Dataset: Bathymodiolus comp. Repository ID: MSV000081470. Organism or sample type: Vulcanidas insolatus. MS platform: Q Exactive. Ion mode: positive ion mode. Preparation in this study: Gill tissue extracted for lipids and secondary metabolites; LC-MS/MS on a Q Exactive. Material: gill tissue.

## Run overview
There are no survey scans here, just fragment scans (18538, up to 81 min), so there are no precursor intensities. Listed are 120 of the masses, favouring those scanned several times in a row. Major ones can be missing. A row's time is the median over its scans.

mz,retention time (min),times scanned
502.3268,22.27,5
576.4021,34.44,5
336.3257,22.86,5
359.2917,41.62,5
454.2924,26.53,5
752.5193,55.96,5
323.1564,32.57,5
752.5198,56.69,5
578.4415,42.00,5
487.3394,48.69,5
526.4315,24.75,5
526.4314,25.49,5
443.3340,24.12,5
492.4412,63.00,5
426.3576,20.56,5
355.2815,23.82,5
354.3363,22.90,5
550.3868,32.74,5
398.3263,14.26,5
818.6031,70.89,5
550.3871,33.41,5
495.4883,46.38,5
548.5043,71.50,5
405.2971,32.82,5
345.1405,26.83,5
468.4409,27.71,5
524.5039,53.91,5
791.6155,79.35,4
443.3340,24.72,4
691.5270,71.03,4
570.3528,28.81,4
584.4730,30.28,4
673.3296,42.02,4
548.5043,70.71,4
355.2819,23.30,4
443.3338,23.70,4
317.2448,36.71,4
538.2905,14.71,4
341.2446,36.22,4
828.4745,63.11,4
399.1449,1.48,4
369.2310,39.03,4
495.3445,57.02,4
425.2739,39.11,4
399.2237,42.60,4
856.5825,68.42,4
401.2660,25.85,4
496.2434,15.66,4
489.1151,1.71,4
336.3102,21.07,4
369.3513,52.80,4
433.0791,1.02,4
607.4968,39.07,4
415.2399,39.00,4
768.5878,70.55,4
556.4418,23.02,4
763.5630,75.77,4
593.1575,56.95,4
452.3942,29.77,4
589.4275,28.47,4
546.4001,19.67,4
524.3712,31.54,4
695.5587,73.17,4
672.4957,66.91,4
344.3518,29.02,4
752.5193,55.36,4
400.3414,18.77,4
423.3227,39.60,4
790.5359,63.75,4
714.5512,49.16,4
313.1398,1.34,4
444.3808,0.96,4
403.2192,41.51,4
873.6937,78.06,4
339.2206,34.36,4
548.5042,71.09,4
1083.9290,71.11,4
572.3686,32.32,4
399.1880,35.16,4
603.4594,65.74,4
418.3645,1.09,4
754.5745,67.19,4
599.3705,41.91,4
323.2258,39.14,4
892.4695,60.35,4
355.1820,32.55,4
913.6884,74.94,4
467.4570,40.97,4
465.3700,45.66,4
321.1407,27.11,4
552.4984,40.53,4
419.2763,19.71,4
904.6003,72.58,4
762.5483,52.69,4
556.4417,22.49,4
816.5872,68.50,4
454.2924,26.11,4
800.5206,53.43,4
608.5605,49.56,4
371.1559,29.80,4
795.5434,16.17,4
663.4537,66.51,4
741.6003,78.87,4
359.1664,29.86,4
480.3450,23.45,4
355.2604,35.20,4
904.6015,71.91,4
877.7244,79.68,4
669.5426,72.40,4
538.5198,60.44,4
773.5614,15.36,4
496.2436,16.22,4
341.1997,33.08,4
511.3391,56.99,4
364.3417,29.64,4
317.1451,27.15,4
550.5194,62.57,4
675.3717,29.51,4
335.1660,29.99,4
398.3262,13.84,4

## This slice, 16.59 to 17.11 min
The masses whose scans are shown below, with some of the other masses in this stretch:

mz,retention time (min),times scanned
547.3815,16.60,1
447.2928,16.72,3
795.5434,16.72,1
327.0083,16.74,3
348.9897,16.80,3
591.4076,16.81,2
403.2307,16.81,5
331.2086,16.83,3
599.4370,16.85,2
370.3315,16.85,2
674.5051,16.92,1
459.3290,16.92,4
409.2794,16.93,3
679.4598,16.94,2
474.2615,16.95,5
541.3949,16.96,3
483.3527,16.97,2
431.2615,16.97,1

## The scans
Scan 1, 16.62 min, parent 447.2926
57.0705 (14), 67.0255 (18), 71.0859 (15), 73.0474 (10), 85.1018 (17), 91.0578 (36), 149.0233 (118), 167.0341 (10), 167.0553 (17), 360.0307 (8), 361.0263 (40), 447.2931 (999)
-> The ion is C21H44NaO8+. Another ion of the same compound would help confirm this.

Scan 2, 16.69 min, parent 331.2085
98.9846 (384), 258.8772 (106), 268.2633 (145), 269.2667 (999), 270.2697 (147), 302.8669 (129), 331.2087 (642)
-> The ion is C15H32NaO6+. Another ion of the same compound would help confirm this. Some main peaks are unassigned, so the spectrum may be mixed.

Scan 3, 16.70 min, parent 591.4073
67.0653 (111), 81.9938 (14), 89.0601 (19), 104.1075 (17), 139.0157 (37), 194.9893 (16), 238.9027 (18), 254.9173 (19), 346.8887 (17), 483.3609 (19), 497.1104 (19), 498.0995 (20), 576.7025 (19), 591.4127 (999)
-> Best ion formula, uncertain: C29H60NaO10+. Another ion of the same compound would help confirm this.

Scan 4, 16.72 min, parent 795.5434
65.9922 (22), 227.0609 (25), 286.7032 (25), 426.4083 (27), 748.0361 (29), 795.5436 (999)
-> Best ion formula, uncertain: C39H80NaO14+. Another ion of the same compound would help confirm this.

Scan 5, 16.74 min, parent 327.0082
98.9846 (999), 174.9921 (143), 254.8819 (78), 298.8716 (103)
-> Best ion formula, uncertain: C9H19Cl3O4P+. Estimated probability 0.66. Likely class: Organic phosphoric acids and derivatives.
Ranked candidates for C9H18Cl3O4P [M+H]+: 22% Tris(1-chloro-2-propyl)phosphate, CC(CCl)OP(=O)(OC(C)CCl)OC(C)CCl; 78% other

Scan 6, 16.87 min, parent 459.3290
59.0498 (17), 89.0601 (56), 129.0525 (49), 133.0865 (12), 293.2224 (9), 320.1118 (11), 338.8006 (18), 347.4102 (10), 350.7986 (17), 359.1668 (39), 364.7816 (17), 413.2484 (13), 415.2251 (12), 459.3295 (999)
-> Best ion formula, uncertain: C23H48NaO7+.

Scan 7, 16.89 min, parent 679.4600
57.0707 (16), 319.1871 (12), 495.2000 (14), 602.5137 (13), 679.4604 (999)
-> Best ion formula, uncertain: C33H68NaO12+. Another ion of the same compound would help confirm this.

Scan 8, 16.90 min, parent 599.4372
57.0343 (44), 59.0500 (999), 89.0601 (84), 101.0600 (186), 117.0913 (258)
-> [M+H]+ of C30H62O11; a weak lead is CC(O)COC(C)COC(C)COC(C)COC(C)COCC(C)OCC(C)OCC(C)OCC(C)OCC(C)O or something close to it. Estimated probability 0.52. Likely class: Organooxygen compounds.
Peaks: m/z 57.0343 C3H5O+; m/z 59.0500 C3H7O+; m/z 89.0601 C4H9O2+; m/z 101.0600 C5H9O2+; m/z 117.0913 C6H13O2+

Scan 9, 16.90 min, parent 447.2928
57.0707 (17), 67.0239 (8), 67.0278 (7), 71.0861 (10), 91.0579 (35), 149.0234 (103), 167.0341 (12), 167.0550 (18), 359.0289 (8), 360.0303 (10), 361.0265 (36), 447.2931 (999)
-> The ion is C21H44NaO8+. Another ion of the same compound would help confirm this.

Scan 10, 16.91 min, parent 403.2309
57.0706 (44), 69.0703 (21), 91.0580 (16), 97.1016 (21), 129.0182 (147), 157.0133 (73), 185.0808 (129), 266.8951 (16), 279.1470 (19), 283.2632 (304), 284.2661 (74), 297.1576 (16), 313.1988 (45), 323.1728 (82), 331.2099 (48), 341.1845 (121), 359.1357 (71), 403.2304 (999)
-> By mass alone: 97.1016 C7H13+, 69.0703 C5H9+, 57.0706 C4H9+.

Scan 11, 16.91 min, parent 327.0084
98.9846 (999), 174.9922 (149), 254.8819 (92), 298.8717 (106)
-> Best ion formula, uncertain: C9H19Cl3O4P+. Estimated probability 0.66. Likely class: Organic phosphoric acids and derivatives.
Ranked candidates for C9H18Cl3O4P [M+H]+: 22% Tris(1-chloro-2-propyl)phosphate, CC(CCl)OP(=O)(OC(C)CCl)OC(C)CCl; 78% other

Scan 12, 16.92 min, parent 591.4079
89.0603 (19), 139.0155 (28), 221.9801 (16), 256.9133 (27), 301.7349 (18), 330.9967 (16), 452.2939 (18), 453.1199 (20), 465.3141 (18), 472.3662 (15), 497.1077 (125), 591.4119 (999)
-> Best ion formula, uncertain: C29H60NaO10+. Another ion of the same compound would help confirm this.

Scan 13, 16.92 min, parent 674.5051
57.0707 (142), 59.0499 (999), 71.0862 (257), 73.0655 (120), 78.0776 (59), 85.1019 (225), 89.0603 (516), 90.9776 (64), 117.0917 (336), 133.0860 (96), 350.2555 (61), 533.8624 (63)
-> C33H72NO12+; most likely C33H68O12 as [M+NH4]+. No structure assigned. Estimated probability 0.77. Likely class: Organooxygen compounds.
Peaks: m/z 57.0707 C4H9+; m/z 59.0499 C3H7O+; m/z 71.0862 C5H11+; m/z 73.0655 C4H9O+; m/z 85.1019 C6H13+; m/z 89.0603 C4H9O2+; m/z 117.0917 C6H13O2+; m/z 133.0860 C6H13O3+; m/z 350.2555 C17H36NO6+

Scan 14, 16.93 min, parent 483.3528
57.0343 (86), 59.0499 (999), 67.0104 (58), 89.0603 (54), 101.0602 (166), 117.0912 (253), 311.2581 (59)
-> [M+H]+ of C24H50O9; best candidate, uncertain: PPG (8), CC(O)COC(C)COC(C)COC(C)COC(C)COC(C)COC(C)COC(C)CO. Estimated probability 0.58. Likely class: Organooxygen compounds.
Ranked candidates for C24H50O9 [M+H]+: 58% PPG (8), CC(O)COC(C)COC(C)COC(C)COC(C)COC(C)COC(C)COC(C)CO; 42% other
Peaks: m/z 57.0343 C3H5O+; m/z 59.0499 C3H7O+; m/z 89.0603 C4H9O2+; m/z 101.0602 C5H9O2+; m/z 117.0912 C6H13O2+

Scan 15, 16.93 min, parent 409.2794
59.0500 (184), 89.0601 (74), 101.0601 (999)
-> C20H41O8+; most likely C20H40O8 as [M+H]+. No structure assigned. Estimated probability 0.74.
Ranked candidates for C20H40O8 [M+H]+: 5% CC(=O)OCC(C)OCC(C)OCC(C)OCC(C)OCC(C)OCC(C)O (in silico); 5% CC(=O)OC(C)COC(C)COC(C)COC(C)COC(C)COC(C)CO (in silico); 90% other
Peaks: m/z 59.0500 C3H7O+; m/z 89.0601 C4H9O2+; m/z 101.0601 C5H9O2+

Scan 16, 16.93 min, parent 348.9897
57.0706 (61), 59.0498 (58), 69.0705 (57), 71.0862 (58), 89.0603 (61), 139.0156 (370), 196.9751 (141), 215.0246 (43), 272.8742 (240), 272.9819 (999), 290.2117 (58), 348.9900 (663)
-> The ion is C9H18Cl3NaO4P+.

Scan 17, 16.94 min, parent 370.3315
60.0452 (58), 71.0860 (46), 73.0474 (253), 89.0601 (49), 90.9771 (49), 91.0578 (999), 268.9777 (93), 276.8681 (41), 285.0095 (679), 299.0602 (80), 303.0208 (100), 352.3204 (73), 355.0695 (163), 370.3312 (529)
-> Best ion formula, uncertain: C22H44NO3+. Some main peaks are unassigned, so the spectrum may be mixed.

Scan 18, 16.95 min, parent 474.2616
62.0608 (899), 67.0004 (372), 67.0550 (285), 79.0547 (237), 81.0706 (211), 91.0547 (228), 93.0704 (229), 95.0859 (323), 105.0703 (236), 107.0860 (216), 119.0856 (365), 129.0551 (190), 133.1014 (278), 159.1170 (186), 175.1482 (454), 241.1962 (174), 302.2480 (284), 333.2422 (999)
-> The ion is C23H41NO7P+. Estimated probability 0.91. Likely class: Glycerophospholipids.
Peaks: m/z 62.0608 C2H8NO+; m/z 67.0550 C5H7+; m/z 79.0547 C6H7+; m/z 81.0706 C6H9+; m/z 91.0547 C7H7+; m/z 93.0704 C7H9+; m/z 95.0859 C7H11+; m/z 105.0703 C8H9+; m/z 107.0860 C8H11+; m/z 119.0856 C9H11+; m/z 129.0551 C6H9O3+; m/z 133.1014 C10H13+; m/z 159.1170 C12H15+; m/z 175.1482 C13H19+; m/z 241.1962 C18H25+; m/z 302.2480 C20H32NO+

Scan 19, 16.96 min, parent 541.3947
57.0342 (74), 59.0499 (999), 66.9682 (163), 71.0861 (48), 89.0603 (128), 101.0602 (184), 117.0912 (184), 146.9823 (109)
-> [M+H]+ of C27H56O10; best candidate, uncertain: PPG (9), CC(O)COC(C)COC(C)COC(C)COC(C)COC(C)COC(C)COC(C)COC(C)CO. Estimated probability 0.69. Likely class: Organooxygen compounds.
Ranked candidates for C27H56O10 [M+H]+: 69% PPG (9), CC(O)COC(C)COC(C)COC(C)COC(C)COC(C)COC(C)COC(C)COC(C)CO; 31% other
Peaks: m/z 57.0342 C3H5O+; m/z 59.0499 C3H7O+; m/z 71.0861 C5H11+; m/z 89.0603 C4H9O2+; m/z 101.0602 C5H9O2+; m/z 117.0912 C6H13O2+

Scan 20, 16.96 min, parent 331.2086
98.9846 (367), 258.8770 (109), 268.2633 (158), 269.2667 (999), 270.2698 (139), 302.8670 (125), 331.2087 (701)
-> The ion is C15H32NaO6+. Another ion of the same compound would help confirm this. Some main peaks are unassigned, so the spectrum may be mixed.

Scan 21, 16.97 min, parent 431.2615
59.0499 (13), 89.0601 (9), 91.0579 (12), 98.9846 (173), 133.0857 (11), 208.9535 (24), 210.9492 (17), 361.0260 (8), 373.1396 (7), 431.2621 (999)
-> C20H40NaO8+; most likely C20H40O8 as [M+Na]+. No structure assigned. Estimated probability 0.89. Likely class: Carboxylic acids and derivatives. Another ion of the same compound would help confirm this.
Peaks: m/z 59.0499 C3H7O+; m/z 89.0601 C4H9O2+; m/z 133.0857 C6H13O3+; m/z 431.2621 precursor

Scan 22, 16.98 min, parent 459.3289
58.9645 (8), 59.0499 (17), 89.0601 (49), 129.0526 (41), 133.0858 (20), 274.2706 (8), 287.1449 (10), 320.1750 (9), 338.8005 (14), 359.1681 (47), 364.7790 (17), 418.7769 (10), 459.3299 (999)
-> Best ion formula, uncertain: C23H48NaO7+. Estimated probability 0.56.
Peaks: m/z 59.0499 C3H7O+; m/z 89.0601 C4H9O2+; m/z 129.0526 C4H10NaO3+; m/z 133.0858 C6H13O3+; m/z 459.3299 precursor

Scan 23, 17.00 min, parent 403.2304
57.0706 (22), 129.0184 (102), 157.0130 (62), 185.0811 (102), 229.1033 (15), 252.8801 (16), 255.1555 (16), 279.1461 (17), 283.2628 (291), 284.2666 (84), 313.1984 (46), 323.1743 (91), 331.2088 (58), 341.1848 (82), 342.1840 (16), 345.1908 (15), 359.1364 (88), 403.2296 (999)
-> By mass alone: 129.0184 C5H5O4+, 57.0706 C4H9+.

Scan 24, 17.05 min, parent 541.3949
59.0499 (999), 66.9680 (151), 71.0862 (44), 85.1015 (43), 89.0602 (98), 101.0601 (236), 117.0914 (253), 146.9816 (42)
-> [M+H]+ of C27H56O10; best candidate, uncertain: PPG (9), CC(O)COC(C)COC(C)COC(C)COC(C)COC(C)COC(C)COC(C)COC(C)CO. Estimated probability 0.69. Likely class: Organooxygen compounds.
Ranked candidates for C27H56O10 [M+H]+: 69% PPG (9), CC(O)COC(C)COC(C)COC(C)COC(C)COC(C)COC(C)COC(C)COC(C)CO; 31% other
Peaks: m/z 59.0499 C3H7O+; m/z 71.0862 C5H11+; m/z 85.1015 C6H13+; m/z 89.0602 C4H9O2+; m/z 101.0601 C5H9O2+; m/z 117.0914 C6H13O2+

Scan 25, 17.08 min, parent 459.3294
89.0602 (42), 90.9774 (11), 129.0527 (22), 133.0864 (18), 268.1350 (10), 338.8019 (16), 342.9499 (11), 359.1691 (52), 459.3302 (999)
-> Best ion formula, uncertain: C23H48NaO7+.

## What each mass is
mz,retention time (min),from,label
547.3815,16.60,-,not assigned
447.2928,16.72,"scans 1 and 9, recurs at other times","probably C21H44NaO8+ (perhaps background, or a peak's tail)"
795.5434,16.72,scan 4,tentatively C39H80NaO14+
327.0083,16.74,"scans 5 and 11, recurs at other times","tentatively C9H19Cl3O4P+ (perhaps background, or a peak's tail)"
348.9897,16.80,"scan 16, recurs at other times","probably C9H18Cl3NaO4P+ (perhaps background, or a peak's tail)"
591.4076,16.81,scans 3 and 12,tentatively C29H60NaO10+
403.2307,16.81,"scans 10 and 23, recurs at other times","not assigned (perhaps background, or a peak's tail)"
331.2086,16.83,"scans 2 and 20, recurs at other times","probably C15H32NaO6+ (the spectrum may be mixed) (perhaps background, or a peak's tail)"
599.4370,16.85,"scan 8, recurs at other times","tentatively CC(O)COC(C)COC(C)COC(C)COC(C)COCC(C)OCC(C)OCC(C)OCC(C)OCC(C)O or an isomer, C30H62O11 [M+H]+, usually a lab contaminant (perhaps background, or a peak's tail)"
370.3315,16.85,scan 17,tentatively C22H44NO3+ (the spectrum may be mixed)
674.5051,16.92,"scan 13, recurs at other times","probably C33H68O12 [M+NH4]+ (perhaps background, or a peak's tail)"
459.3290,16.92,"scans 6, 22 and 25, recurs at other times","tentatively C23H48NaO7+ (perhaps background, or a peak's tail)"
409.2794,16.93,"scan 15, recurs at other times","probably C20H40O8 [M+H]+ (perhaps background, or a peak's tail)"
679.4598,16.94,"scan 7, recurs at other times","tentatively C33H68NaO12+ (perhaps background, or a peak's tail)"
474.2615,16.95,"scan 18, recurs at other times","C23H41NO7P+ (perhaps background, or a peak's tail)"
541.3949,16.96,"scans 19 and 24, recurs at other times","tentatively PPG (9), C27H56O10 [M+H]+, usually a lab contaminant (perhaps background, or a peak's tail)"
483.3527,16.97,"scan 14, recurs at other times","tentatively PPG (8), C24H50O9 [M+H]+, usually a lab contaminant (perhaps background, or a peak's tail)"
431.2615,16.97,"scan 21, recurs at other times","probably C20H40O8 [M+Na]+ (perhaps background, or a peak's tail)"